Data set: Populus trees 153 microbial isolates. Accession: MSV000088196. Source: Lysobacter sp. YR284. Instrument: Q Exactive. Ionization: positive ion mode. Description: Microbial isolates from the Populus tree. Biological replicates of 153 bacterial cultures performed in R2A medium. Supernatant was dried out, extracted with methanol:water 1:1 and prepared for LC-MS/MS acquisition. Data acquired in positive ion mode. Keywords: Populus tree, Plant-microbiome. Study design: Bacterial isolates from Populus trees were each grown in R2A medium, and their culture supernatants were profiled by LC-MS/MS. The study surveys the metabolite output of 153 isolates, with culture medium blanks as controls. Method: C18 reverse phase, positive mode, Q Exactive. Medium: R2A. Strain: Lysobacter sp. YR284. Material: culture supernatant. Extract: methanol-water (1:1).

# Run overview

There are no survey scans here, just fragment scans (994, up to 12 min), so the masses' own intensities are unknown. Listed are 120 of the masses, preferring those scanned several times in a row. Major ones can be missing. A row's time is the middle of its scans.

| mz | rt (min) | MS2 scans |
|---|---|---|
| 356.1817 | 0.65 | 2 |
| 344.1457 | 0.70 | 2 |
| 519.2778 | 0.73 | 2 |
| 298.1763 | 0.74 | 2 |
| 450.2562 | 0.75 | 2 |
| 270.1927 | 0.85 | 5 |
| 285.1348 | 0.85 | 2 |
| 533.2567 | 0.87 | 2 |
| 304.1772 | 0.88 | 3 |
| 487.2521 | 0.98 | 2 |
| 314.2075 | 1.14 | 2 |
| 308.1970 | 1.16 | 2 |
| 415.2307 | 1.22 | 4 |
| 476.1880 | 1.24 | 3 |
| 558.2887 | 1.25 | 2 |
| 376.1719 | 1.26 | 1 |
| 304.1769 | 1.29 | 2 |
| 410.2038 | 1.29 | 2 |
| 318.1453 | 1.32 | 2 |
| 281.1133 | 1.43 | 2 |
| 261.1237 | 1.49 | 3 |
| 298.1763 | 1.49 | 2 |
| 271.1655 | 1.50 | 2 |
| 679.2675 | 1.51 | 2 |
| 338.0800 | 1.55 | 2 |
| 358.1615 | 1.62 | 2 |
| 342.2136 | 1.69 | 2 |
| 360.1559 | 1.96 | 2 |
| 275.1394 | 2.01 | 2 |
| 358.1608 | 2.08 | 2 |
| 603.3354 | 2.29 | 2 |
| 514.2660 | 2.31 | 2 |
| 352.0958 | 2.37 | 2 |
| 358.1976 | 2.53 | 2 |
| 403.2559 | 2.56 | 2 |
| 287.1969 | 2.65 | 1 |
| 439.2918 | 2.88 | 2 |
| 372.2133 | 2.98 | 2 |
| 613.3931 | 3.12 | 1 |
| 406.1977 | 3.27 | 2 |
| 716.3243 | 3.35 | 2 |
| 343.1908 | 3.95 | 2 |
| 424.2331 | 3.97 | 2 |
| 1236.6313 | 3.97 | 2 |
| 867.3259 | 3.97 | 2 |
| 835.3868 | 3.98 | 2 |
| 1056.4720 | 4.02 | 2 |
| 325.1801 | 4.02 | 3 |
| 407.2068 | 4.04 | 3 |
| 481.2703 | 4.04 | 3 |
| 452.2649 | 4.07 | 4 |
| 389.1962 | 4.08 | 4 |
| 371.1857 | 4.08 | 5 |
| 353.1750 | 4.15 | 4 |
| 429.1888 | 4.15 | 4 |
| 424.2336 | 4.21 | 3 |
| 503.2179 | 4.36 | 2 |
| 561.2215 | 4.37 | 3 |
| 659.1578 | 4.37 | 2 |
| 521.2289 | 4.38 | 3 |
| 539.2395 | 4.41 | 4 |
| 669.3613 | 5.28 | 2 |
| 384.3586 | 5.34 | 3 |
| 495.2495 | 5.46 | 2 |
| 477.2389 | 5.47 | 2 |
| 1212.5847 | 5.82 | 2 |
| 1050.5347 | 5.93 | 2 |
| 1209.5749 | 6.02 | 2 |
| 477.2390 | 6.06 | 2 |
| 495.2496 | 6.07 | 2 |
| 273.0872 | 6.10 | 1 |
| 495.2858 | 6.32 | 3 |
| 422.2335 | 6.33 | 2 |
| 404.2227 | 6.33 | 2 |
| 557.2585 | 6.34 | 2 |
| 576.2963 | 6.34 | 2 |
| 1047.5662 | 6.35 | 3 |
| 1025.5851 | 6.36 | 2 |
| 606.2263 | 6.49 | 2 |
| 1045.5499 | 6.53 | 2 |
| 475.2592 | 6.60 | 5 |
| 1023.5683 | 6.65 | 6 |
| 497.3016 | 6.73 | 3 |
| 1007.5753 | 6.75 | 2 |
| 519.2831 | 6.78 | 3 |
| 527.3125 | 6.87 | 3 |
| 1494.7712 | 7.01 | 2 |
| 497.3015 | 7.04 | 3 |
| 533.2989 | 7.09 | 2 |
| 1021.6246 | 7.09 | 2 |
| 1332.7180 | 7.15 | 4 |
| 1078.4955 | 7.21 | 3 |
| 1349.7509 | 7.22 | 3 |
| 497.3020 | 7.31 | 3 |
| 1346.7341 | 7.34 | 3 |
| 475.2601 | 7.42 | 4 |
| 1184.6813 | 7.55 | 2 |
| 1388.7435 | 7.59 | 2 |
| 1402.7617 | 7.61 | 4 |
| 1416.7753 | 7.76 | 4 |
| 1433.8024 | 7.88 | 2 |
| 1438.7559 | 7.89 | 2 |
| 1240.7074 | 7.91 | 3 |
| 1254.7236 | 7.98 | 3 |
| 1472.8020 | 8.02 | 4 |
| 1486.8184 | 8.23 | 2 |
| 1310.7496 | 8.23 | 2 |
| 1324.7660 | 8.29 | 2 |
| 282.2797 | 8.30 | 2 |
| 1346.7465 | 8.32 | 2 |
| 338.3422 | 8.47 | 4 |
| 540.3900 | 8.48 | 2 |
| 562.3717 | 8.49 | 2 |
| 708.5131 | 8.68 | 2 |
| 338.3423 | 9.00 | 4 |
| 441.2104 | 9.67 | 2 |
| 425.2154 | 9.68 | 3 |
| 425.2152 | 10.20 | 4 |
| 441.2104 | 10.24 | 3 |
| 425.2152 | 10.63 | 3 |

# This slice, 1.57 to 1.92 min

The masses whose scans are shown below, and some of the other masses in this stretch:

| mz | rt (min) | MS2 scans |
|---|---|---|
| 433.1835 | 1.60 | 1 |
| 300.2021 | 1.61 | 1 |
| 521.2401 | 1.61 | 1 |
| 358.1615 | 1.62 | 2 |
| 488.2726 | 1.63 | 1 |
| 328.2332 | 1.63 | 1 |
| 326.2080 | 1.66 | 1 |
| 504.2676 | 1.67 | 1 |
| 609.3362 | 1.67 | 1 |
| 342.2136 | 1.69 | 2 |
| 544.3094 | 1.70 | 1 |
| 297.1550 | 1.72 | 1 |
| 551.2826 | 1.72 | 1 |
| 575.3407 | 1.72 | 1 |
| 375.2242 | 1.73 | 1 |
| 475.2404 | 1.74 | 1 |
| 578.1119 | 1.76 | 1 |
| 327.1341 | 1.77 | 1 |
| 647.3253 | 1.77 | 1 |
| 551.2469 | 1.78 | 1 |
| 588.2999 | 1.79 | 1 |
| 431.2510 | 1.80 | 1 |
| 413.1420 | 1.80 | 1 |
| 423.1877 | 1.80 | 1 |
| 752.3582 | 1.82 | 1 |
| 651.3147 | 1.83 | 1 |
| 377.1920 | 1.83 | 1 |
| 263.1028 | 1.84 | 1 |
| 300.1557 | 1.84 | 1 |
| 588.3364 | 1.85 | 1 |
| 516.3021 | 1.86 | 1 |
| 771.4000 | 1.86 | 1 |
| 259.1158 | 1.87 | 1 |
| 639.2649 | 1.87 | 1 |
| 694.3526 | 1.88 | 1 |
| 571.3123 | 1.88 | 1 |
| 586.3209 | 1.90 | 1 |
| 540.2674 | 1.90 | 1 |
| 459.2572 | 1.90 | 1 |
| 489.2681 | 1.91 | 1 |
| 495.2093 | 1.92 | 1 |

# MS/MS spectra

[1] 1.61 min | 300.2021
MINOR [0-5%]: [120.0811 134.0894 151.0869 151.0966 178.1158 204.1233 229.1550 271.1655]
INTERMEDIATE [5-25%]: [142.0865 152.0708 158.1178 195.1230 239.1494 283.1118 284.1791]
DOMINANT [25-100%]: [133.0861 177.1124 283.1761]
[M+NH4]+ of C12H26O7: Hexaethylene glycol, OCCOCCOCCOCCOCCOCCO. Confidence 0.95. Likely class: Organooxygen compounds.
Peaks: 133.0861: C6H13O3+ (*CCOCCOCCO) | 152.0708: C8H10NO2+ | 158.1178: C8H16NO2+ | 195.1230: C8H19O5+ (*OCCOCCOCCOCCO) | 204.1233: C9H18NO4+ | 239.1494: C10H23O6+ (*OCCOCCOCCOCCOCCO) | 283.1761: C12H27O7+ (loss of NH3)
Structure candidates for C12H26O7 [M+NH4]+, most likely first: Hexaethylene glycol, OCCOCCOCCOCCOCCOCCO, p=95% | something else, p=5%

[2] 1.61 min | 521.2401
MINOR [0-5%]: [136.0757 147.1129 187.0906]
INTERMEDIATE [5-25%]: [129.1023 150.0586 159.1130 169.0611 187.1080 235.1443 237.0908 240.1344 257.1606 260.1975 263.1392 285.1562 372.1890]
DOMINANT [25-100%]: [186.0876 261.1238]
Tentatively cyclo(tyrosyl-prolyl), O=C1NC(Cc2ccc(O)cc2)C(=O)N2CCCC12 or a related isomer (C14H16N2O3, [2M+H]+). This ion alone may not settle the call. Confidence 0.68.
Peaks: 129.1023: C6H13N2O+ | 136.0757: C8H10NO+ | 147.1129: C6H15N2O2+ | 159.1130: C7H15N2O2+ | 169.0611: C7H9N2O3+ | 186.0876: C7H12N3O3+ | 187.1080: C8H15N2O3+ | 235.1443: C13H19N2O2+ | 237.0908: C16H13O2+ | 240.1344: C11H18N3O3+ | 257.1606: C11H21N4O3+ | 261.1238: C14H17N2O3+ | 263.1392: C14H19N2O3+ | 285.1562: C12H21N4O4+

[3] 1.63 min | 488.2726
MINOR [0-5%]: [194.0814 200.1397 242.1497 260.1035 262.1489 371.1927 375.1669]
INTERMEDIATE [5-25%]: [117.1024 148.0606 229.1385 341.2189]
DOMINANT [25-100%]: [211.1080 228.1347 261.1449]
C21H38N5O8+; most likely C21H37N5O8 as [M+H]+. No structure assigned. This scan alone may not settle the call. Confidence 0.77.
Peaks: 117.1024: C5H13N2O+ | 148.0606: C5H10NO4+ | 194.0814: C10H12NO3+ | 200.1397: C9H18N3O2+ | 211.1080: C10H15N2O3+ | 228.1347: C10H18N3O3+ | 261.1449: C11H21N2O5+ | 341.2189: C16H29N4O4+ | 371.1927: C16H27N4O6+

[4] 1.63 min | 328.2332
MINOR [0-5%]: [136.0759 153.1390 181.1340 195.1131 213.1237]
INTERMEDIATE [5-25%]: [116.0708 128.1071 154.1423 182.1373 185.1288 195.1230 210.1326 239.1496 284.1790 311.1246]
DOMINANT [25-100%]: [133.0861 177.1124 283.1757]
C14H34NO7+; most likely C14H30O7 as [M+NH4]+. No structure assigned. Confidence 0.78. Likely class: Organooxygen compounds.
Peaks: 133.0861: C6H13O3+ | 177.1124: C8H17O4+ | 195.1230: C8H19O5+ | 239.1496: C10H23O6+ (loss of C4H11NO) | 283.1757: C12H27O7+ (loss of C2H7N)
Structure candidates for C14H30O7 [M+NH4]+, most likely first: CCOCCOCCOCCOCCOCCOCCO, p=47% | something else, p=53%

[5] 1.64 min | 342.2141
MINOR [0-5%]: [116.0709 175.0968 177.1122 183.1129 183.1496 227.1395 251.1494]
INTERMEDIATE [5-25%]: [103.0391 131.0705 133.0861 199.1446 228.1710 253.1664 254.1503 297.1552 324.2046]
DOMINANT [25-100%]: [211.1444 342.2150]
C15H28N5O4+; most likely C15H27N5O4 as [M+H]+. No structure assigned. This scan alone may not settle the call. Confidence 0.71.
Peaks: 103.0391: C4H7O3+ | 116.0709: C5H10NO2+ | 131.0705: C6H11O3+ | 175.0968: C8H15O4+ | 183.1129: C9H15N2O2+ | 183.1496: C10H19N2O+ | 199.1446: C10H19N2O2+ | 211.1444: C11H19N2O2+ | 227.1395: C11H19N2O3+ | 228.1710: C11H22N3O2+ | 253.1664: C12H21N4O2+ (loss of C3H7NO2) | 254.1503: C12H20N3O3+ (loss of C3H8N2O) | 297.1552: C13H21N4O4+ (loss of C2H7N) | 324.2046: C15H26N5O3+ (loss of H2O) | 342.2150: precursor

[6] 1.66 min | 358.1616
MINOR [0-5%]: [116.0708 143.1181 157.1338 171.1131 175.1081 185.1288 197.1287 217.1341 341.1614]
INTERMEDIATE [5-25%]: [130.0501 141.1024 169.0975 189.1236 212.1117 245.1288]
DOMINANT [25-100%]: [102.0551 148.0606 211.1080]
Best ion formula, uncertain: C15H24N3O7+. Confidence 0.53.
Peaks: 102.0551: C4H8NO2+ | 130.0501: C5H8NO3+ | 141.1024: C7H13N2O+ | 143.1181: C7H15N2O+ | 148.0606: C5H10NO4+ | 169.0975: C8H13N2O2+ | 185.1288: C9H17N2O2+ | 189.1236: C8H17N2O3+ | 211.1080: C10H15N2O3+ | 217.1341: C13H17N2O+ | 245.1288: C14H17N2O2+

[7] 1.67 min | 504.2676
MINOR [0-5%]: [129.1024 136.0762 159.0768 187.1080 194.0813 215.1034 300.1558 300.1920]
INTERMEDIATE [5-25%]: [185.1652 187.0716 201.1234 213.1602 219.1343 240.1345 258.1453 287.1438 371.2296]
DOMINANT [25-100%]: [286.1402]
Best ion formula, uncertain: C21H38N5O9+. Confidence 0.84.
Peaks: 185.1652: C10H21N2O+ | 187.0716: C7H11N2O4+ | 187.1080: C8H15N2O3+ | 201.1234: C9H17N2O3+ | 213.1602: C11H21N2O2+ | 215.1034: C9H15N2O4+ | 219.1343: C9H19N2O4+ | 240.1345: C11H18N3O3+ | 258.1453: C11H20N3O4+ | 286.1402: C12H20N3O5+ | 300.1920: C14H26N3O4+ | 371.2296: C17H31N4O5+

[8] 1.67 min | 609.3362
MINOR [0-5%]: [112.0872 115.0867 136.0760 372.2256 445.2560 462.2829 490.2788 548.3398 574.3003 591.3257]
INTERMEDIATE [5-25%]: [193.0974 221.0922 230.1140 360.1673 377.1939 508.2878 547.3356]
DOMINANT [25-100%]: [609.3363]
C27H45N8O8+; most likely C27H44N8O8 as [M+H]+. No structure assigned. Confidence 0.98. Likely class: Polypeptides.
Peaks: 112.0872: C5H10N3+ | 115.0867: C5H11N2O+ | 136.0760: C8H10NO+ | 193.0974: C10H13N2O2+ | 221.0922: C11H13N2O3+ | 230.1140: C9H16N3O4+ | 360.1673: C17H22N5O4+ | 377.1939: C17H25N6O4+ | 490.2788: C23H36N7O5+ | 508.2878: C23H38N7O6+ | 547.3356: C26H43N8O5+ (loss of CH2O3) | 574.3003: C27H40N7O7+ (loss of H2O + NH3) | 591.3257: C27H43N8O7+ (loss of H2O) | 609.3363: precursor

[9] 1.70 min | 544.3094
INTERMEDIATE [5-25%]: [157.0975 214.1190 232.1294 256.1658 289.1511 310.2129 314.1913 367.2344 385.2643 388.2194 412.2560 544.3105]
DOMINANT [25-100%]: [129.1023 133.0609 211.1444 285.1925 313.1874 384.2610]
Fragments with one fitting formula: 157.0975 C7H13N2O2+, 129.1023 C6H13N2O+. No confident formula. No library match.

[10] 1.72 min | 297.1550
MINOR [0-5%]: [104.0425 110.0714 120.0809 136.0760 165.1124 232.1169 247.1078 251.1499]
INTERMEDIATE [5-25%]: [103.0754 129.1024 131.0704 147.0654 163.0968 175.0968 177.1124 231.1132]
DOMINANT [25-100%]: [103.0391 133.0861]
C12H25O8+; most likely C12H24O8 as [M+H]+. No structure assigned. Confidence 0.82.
Peaks: 103.0391: C4H7O3+ | 103.0754: C5H11O2+ | 131.0704: C6H11O3+ | 133.0861: C6H13O3+ | 147.0654: C6H11O4+ | 163.0968: C7H15O4+ | 175.0968: C8H15O4+ | 177.1124: C8H17O4+

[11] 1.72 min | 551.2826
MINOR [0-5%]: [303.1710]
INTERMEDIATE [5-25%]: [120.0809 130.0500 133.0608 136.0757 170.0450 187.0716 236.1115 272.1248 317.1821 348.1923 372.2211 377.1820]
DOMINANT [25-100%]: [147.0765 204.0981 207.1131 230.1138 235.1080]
C25H39N6O8+; most likely C25H38N6O8 as [M+H]+. No structure assigned. Confidence 0.80.
Peaks: 120.0809: C8H10N+ | 130.0500: C5H8NO3+ | 133.0608: C4H9N2O3+ | 136.0757: C8H10NO+ | 147.0765: C5H11N2O3+ | 170.0450: C7H8NO4+ | 187.0716: C7H11N2O4+ | 204.0981: C7H14N3O4+ | 207.1131: C11H15N2O2+ | 230.1138: C9H16N3O4+ | 235.1080: C12H15N2O3+ | 272.1248: C11H18N3O5+ | 303.1710: C17H23N2O3+ | 317.1821: C13H25N4O5+ | 348.1923: C18H26N3O4+ | 377.1820: C18H25N4O5+
Structure candidates for C25H38N6O8 [M+H]+, most likely first: CCC(C)C(NC(=O)C(Cc1ccc(O)cc1)NC(=O)C(C)N)C(=O)NCC(=O)NCC(=O)NC(C)C(=O)O (in silico), p=8% | CC(=O)NC(CCCCN)C(=O)N(C)CC(=O)NC(Cc1ccc(O)cc1)C(=O)N(C)C(CC(=O)O)C(N)=O, p=3% | something else, p=89%

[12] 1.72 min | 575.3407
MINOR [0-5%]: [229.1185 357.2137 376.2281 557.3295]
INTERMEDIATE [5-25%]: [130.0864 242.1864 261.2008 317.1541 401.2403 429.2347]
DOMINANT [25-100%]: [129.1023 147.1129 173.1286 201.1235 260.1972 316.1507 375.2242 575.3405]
C25H47N6O9+; most likely C25H46N6O9 as [M+H]+. No structure assigned. Confidence 1.00.
Peaks: 129.1023: C6H13N2O+ | 130.0864: C6H12NO2+ | 147.1129: C6H15N2O2+ | 173.1286: C8H17N2O2+ | 201.1235: C9H17N2O3+ | 229.1185: C10H17N2O4+ | 242.1864: C12H24N3O2+ | 260.1972: C12H26N3O3+ | 316.1507: C13H22N3O6+ | 375.2242: C16H31N4O6+ | 401.2403: C18H33N4O6+ | 429.2347: C19H33N4O7+ | 557.3295: C25H45N6O8+ (loss of H2O) | 575.3405: precursor

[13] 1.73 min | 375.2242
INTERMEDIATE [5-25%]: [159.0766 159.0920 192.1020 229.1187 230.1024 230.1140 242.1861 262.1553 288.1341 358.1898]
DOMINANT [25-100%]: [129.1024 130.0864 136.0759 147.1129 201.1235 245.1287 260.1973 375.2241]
C16H31N4O6+; most likely C16H30N4O6 as [M+H]+. No structure assigned. Confidence 0.82.
Peaks: 129.1024: C6H13N2O+ | 130.0864: C6H12NO2+ | 136.0759: C8H10NO+ | 147.1129: C6H15N2O2+ | 159.0766: C6H11N2O3+ | 159.0920: C10H11N2+ | 192.1020: C11H14NO2+ | 201.1235: C9H17N2O3+ | 229.1187: C10H17N2O4+ | 230.1024: C10H16NO5+ | 230.1140: C9H16N3O4+ | 242.1861: C12H24N3O2+ | 245.1287: C14H17N2O2+ | 260.1973: C12H26N3O3+ | 262.1553: C14H20N3O2+ | 375.2241: precursor
Structure candidates for C16H30N4O6 [M+H]+, most likely first: valylglutamyllysine, CC(C)C(N)C(=O)NC(CCC(=O)O)C(=O)NC(CCCCN)C(=O)O, p=13% | glutamylvalyllysine, CC(C)C(NC(=O)C(N)CCC(=O)O)C(=O)NC(CCCCN)C(=O)O, p=13% | aspartylleucyllysine, CC(C)CC(NC(=O)C(N)CC(=O)O)C(=O)NC(CCCCN)C(=O)O, p=9% | aspartylisoleucyllysine, CCC(C)C(NC(=O)C(N)CC(=O)O)C(=O)NC(CCCCN)C(=O)O, p=8% | something else, p=57%

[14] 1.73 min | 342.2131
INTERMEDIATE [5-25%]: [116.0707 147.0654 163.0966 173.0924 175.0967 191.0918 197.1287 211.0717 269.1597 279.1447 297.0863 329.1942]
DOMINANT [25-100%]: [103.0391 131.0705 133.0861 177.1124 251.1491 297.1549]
Best ion formula, uncertain: C15H28N5O4+. This scan alone may not settle the call. Confidence 0.87.
Peaks: 103.0391: C4H7O3+ | 116.0707: C5H10NO2+ | 131.0705: C6H11O3+ | 147.0654: C6H11O4+ | 163.0966: C7H15O4+ | 173.0924: C7H13N2O3+ | 175.0967: C8H15O4+ | 197.1287: C10H17N2O2+ | 211.0717: C9H11N2O4+ | 279.1447: C13H19N4O3+ | 297.1549: C13H21N4O4+ (loss of C2H7N)

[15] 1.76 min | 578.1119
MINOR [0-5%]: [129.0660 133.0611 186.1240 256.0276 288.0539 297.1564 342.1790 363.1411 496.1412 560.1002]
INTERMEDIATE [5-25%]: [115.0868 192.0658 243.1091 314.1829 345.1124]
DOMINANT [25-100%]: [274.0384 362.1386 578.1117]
Best ion formula, uncertain: C22H27Cl2N7NaO4S+. Confidence 0.80.
Peaks: 115.0868: C5H11N2O+ | 129.0660: C5H9N2O2+ | 133.0611: C4H9N2O3+ | 186.1240: C8H16N3O2+ | 496.1412: C22H25Cl2N7NaO+ (loss of H2O3S) | 560.1002: C22H25Cl2N7NaO3S+ (loss of H2O) | 578.1117: precursor

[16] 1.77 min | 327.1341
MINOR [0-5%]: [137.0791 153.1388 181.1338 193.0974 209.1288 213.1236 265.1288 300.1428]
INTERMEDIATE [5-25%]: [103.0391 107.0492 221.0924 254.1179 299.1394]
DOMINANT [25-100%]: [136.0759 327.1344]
Tentatively O=C1NC(Cc2ccc(O)cc2)C(=O)NC1Cc1ccc(O)cc1 or a related isomer (C18H18N2O4, [M+H]+). Confidence 0.68.
Peaks: 103.0391: C4H7O3+ | 107.0492: C7H7O+ | 136.0759: C8H10NO+ | 221.0924: C11H13N2O3+ | 254.1179: C16H16NO2+ (loss of C2H3NO2) | 299.1394: C17H19N2O3+ (loss of CO) | 327.1344: precursor

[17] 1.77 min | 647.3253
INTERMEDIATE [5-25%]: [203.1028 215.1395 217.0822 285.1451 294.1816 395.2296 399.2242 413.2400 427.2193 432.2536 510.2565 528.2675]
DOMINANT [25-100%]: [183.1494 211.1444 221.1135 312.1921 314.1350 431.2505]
Best ion formula, uncertain: C27H47N6O12+. This ion alone may not settle the call. Confidence 0.64.
Peaks: 183.1494: C10H19N2O+ | 203.1028: C8H15N2O4+ | 211.1444: C11H19N2O2+ | 215.1395: C10H19N2O3+ | 217.0822: C8H13N2O5+ | 221.1135: C8H17N2O5+ | 294.1816: C15H24N3O3+ | 312.1921: C15H26N3O4+ | 314.1350: C13H20N3O6+ | 528.2675: C23H38N5O9+

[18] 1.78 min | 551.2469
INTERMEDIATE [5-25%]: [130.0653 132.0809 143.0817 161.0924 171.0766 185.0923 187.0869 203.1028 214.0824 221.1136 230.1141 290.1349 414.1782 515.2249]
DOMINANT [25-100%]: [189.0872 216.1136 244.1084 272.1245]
Best ion formula, uncertain: C24H35N6O9+. Confidence 0.54.
Peaks: 130.0653: C9H8N+ | 132.0809: C9H10N+ | 143.0817: C6H11N2O2+ | 161.0924: C6H13N2O3+ | 171.0766: C7H11N2O3+ | 185.0923: C8H13N2O3+ | 187.0869: C11H11N2O+ | 189.0872: C7H13N2O4+ | 203.1028: C8H15N2O4+ | 214.0824: C8H12N3O4+ | 216.1136: C12H14N3O+ | 221.1136: C8H17N2O5+ | 230.1141: C9H16N3O4+ | 244.1084: C13H14N3O2+ | 272.1245: C11H18N3O5+ | 290.1349: C11H20N3O6+ | 414.1782: C20H24N5O5+ | 515.2249: C24H31N6O7+ (loss of 2 H2O)

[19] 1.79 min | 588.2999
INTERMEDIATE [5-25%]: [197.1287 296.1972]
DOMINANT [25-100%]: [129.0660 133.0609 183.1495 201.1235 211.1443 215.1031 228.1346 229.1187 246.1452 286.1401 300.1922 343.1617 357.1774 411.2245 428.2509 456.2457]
Fragments with one fitting formula: 129.0660 C5H9N2O2+. No confident formula. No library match.

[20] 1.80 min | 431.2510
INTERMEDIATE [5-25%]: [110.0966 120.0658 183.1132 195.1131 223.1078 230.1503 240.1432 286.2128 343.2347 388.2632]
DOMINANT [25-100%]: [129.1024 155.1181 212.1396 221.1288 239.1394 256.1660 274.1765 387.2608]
Best ion formula, uncertain: C19H35N4O7+. This scan alone may not settle the call. Confidence 0.72.
Peaks: 110.0966: C7H12N+ | 120.0658: C4H10NO3+ | 129.1024: C6H13N2O+ | 155.1181: C8H15N2O+ | 183.1132: C9H15N2O2+ | 195.1131: C10H15N2O2+ | 212.1396: C10H18N3O2+ | 221.1288: C12H17N2O2+ | 223.1078: C11H15N2O3+ | 230.1503: C10H20N3O3+ | 239.1394: C12H19N2O3+ | 256.1660: C12H22N3O3+ | 274.1765: C12H24N3O4+ | 286.2128: C14H28N3O3+ | 343.2347: C16H31N4O4+ (loss of C3H4O3) | 387.2608: C18H35N4O5+ (loss of CO2)

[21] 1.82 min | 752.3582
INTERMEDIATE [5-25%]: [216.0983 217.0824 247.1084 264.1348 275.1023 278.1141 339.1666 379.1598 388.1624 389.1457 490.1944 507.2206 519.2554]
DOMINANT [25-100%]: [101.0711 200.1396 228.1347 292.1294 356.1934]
Fragments with one fitting formula: 101.0711 C4H9N2O+. No confident formula. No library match.

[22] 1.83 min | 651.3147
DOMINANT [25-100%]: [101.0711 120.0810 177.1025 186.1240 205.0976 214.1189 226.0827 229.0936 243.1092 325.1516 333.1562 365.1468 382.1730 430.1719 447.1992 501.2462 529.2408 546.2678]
Fragments with one fitting formula: 120.0810 C8H10N+, 101.0711 C4H9N2O+. No confident formula. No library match.

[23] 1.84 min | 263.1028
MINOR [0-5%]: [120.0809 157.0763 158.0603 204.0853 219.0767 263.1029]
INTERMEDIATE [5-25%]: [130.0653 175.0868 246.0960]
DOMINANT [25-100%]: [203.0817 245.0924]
Tentatively O=C(O)CC1NC(=O)C(Cc2ccccc2)NC1=O or a related isomer (C13H14N2O4, [M+H]+). Confidence 0.65. Likely class: Carboxylic acids and derivatives.
Peaks: 130.0653: C9H8N+ | 175.0868: C10H11N2O+ (loss of C3H4O3) | 203.0817: C11H11N2O2+ (loss of C2H4O2) | 245.0924: C13H13N2O3+ (loss of H2O) | 263.1029: precursor

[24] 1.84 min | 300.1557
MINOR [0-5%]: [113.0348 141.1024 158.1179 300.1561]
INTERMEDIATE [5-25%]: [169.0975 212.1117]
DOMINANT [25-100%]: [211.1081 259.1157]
C13H22N3O5+; most likely C13H21N3O5 as [M+H]+. No structure assigned. Confidence 0.83. Likely class: Carboxylic acids and derivatives.
Peaks: 141.1024: C7H13N2O+ | 169.0975: C8H13N2O2+ | 211.1081: C10H15N2O3+ (loss of C3H7NO2) | 259.1157: C10H17N3O5+• | 300.1561: precursor

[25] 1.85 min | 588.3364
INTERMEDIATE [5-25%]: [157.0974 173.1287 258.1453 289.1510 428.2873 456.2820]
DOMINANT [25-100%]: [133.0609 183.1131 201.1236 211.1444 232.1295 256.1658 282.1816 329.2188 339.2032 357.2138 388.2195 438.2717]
Fragments with one fitting formula: 173.1287 C8H17N2O2+, 157.0974 C7H13N2O2+. No confident formula. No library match.

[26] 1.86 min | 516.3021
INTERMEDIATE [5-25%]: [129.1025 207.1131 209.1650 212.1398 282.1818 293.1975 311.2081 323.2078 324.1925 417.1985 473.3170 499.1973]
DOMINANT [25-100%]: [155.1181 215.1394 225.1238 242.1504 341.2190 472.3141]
Fragments with one fitting formula: 155.1181 C8H15N2O+, 129.1025 C6H13N2O+. No confident formula. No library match.

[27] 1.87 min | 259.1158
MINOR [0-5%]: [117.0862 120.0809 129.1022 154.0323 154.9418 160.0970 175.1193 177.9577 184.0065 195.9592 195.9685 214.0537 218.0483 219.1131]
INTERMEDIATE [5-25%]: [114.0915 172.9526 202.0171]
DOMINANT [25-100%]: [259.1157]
Fragments with one fitting formula: 129.1022 C6H13N2O+, 120.0809 C8H10N+, 114.0915 C6H12NO+. No confident formula. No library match.

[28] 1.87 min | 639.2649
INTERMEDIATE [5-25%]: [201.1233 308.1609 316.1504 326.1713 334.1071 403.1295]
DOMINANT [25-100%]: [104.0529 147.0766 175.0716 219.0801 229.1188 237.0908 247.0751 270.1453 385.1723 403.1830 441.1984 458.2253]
Fragments with one fitting formula: 147.0766 C5H11N2O3+. No confident formula. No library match.

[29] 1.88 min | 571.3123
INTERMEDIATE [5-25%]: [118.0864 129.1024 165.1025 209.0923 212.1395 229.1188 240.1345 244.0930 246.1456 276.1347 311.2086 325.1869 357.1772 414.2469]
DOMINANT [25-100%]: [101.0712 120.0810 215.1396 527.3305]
Fragments with one fitting formula: 165.1025 C9H13N2O+, 129.1024 C6H13N2O+, 120.0810 C8H10N+, 118.0864 C5H12NO2+, 101.0712 C4H9N2O+. No confident formula. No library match.

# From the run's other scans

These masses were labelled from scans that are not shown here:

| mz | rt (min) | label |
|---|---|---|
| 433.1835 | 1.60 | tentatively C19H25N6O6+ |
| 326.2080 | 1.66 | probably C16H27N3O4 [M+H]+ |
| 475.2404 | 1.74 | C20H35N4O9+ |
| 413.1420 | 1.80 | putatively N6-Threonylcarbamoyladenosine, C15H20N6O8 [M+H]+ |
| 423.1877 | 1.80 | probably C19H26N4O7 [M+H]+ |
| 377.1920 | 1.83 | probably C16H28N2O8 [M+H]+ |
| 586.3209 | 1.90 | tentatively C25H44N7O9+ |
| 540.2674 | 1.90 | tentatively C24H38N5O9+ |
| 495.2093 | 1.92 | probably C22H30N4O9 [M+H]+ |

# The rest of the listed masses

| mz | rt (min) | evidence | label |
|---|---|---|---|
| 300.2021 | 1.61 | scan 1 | Hexaethylene glycol, C12H26O7 [M+NH4]+, usually a lab contaminant |
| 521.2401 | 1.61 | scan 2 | tentatively cyclo(tyrosyl-prolyl) or an isomer, C14H16N2O3 [2M+H]+ |
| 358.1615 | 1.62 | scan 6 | tentatively C15H24N3O7+ |
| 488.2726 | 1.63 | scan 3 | probably C21H37N5O8 [M+H]+ |
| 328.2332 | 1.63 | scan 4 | probably C14H30O7 [M+NH4]+ |
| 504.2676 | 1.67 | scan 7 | tentatively C21H38N5O9+ |
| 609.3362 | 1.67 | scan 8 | probably C27H44N8O8 [M+H]+ |
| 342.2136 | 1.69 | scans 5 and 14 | probably C15H27N5O4 [M+H]+ |
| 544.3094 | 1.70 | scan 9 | unknown |
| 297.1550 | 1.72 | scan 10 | probably C12H24O8 [M+H]+ |
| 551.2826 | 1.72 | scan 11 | probably C25H38N6O8 [M+H]+ |
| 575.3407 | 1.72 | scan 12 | probably C25H46N6O9 [M+H]+ |
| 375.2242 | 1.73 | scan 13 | probably C16H30N4O6 [M+H]+ |
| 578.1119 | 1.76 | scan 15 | tentatively C22H27Cl2N7NaO4S+ |
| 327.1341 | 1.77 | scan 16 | tentatively O=C1NC(Cc2ccc(O)cc2)C(=O)NC1Cc1ccc(O)cc1 or an isomer, C18H18N2O4 [M+H]+ |
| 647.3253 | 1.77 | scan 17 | tentatively C27H47N6O12+ |
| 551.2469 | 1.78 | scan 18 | tentatively C24H35N6O9+ |
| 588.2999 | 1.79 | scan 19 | unknown |
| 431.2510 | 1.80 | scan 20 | tentatively C19H35N4O7+ |
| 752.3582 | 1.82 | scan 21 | unknown |
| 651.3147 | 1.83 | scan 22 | unknown |
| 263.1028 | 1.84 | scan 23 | tentatively O=C(O)CC1NC(=O)C(Cc2ccccc2)NC1=O or an isomer, C13H14N2O4 [M+H]+ |
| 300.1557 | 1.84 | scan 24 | probably C13H21N3O5 [M+H]+ |
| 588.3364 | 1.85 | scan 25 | unknown |
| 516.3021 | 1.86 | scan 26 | unknown |
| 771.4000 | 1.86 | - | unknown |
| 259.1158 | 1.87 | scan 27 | unknown |
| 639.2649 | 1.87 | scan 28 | unknown |
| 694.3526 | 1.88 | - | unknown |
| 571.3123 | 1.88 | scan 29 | unknown |
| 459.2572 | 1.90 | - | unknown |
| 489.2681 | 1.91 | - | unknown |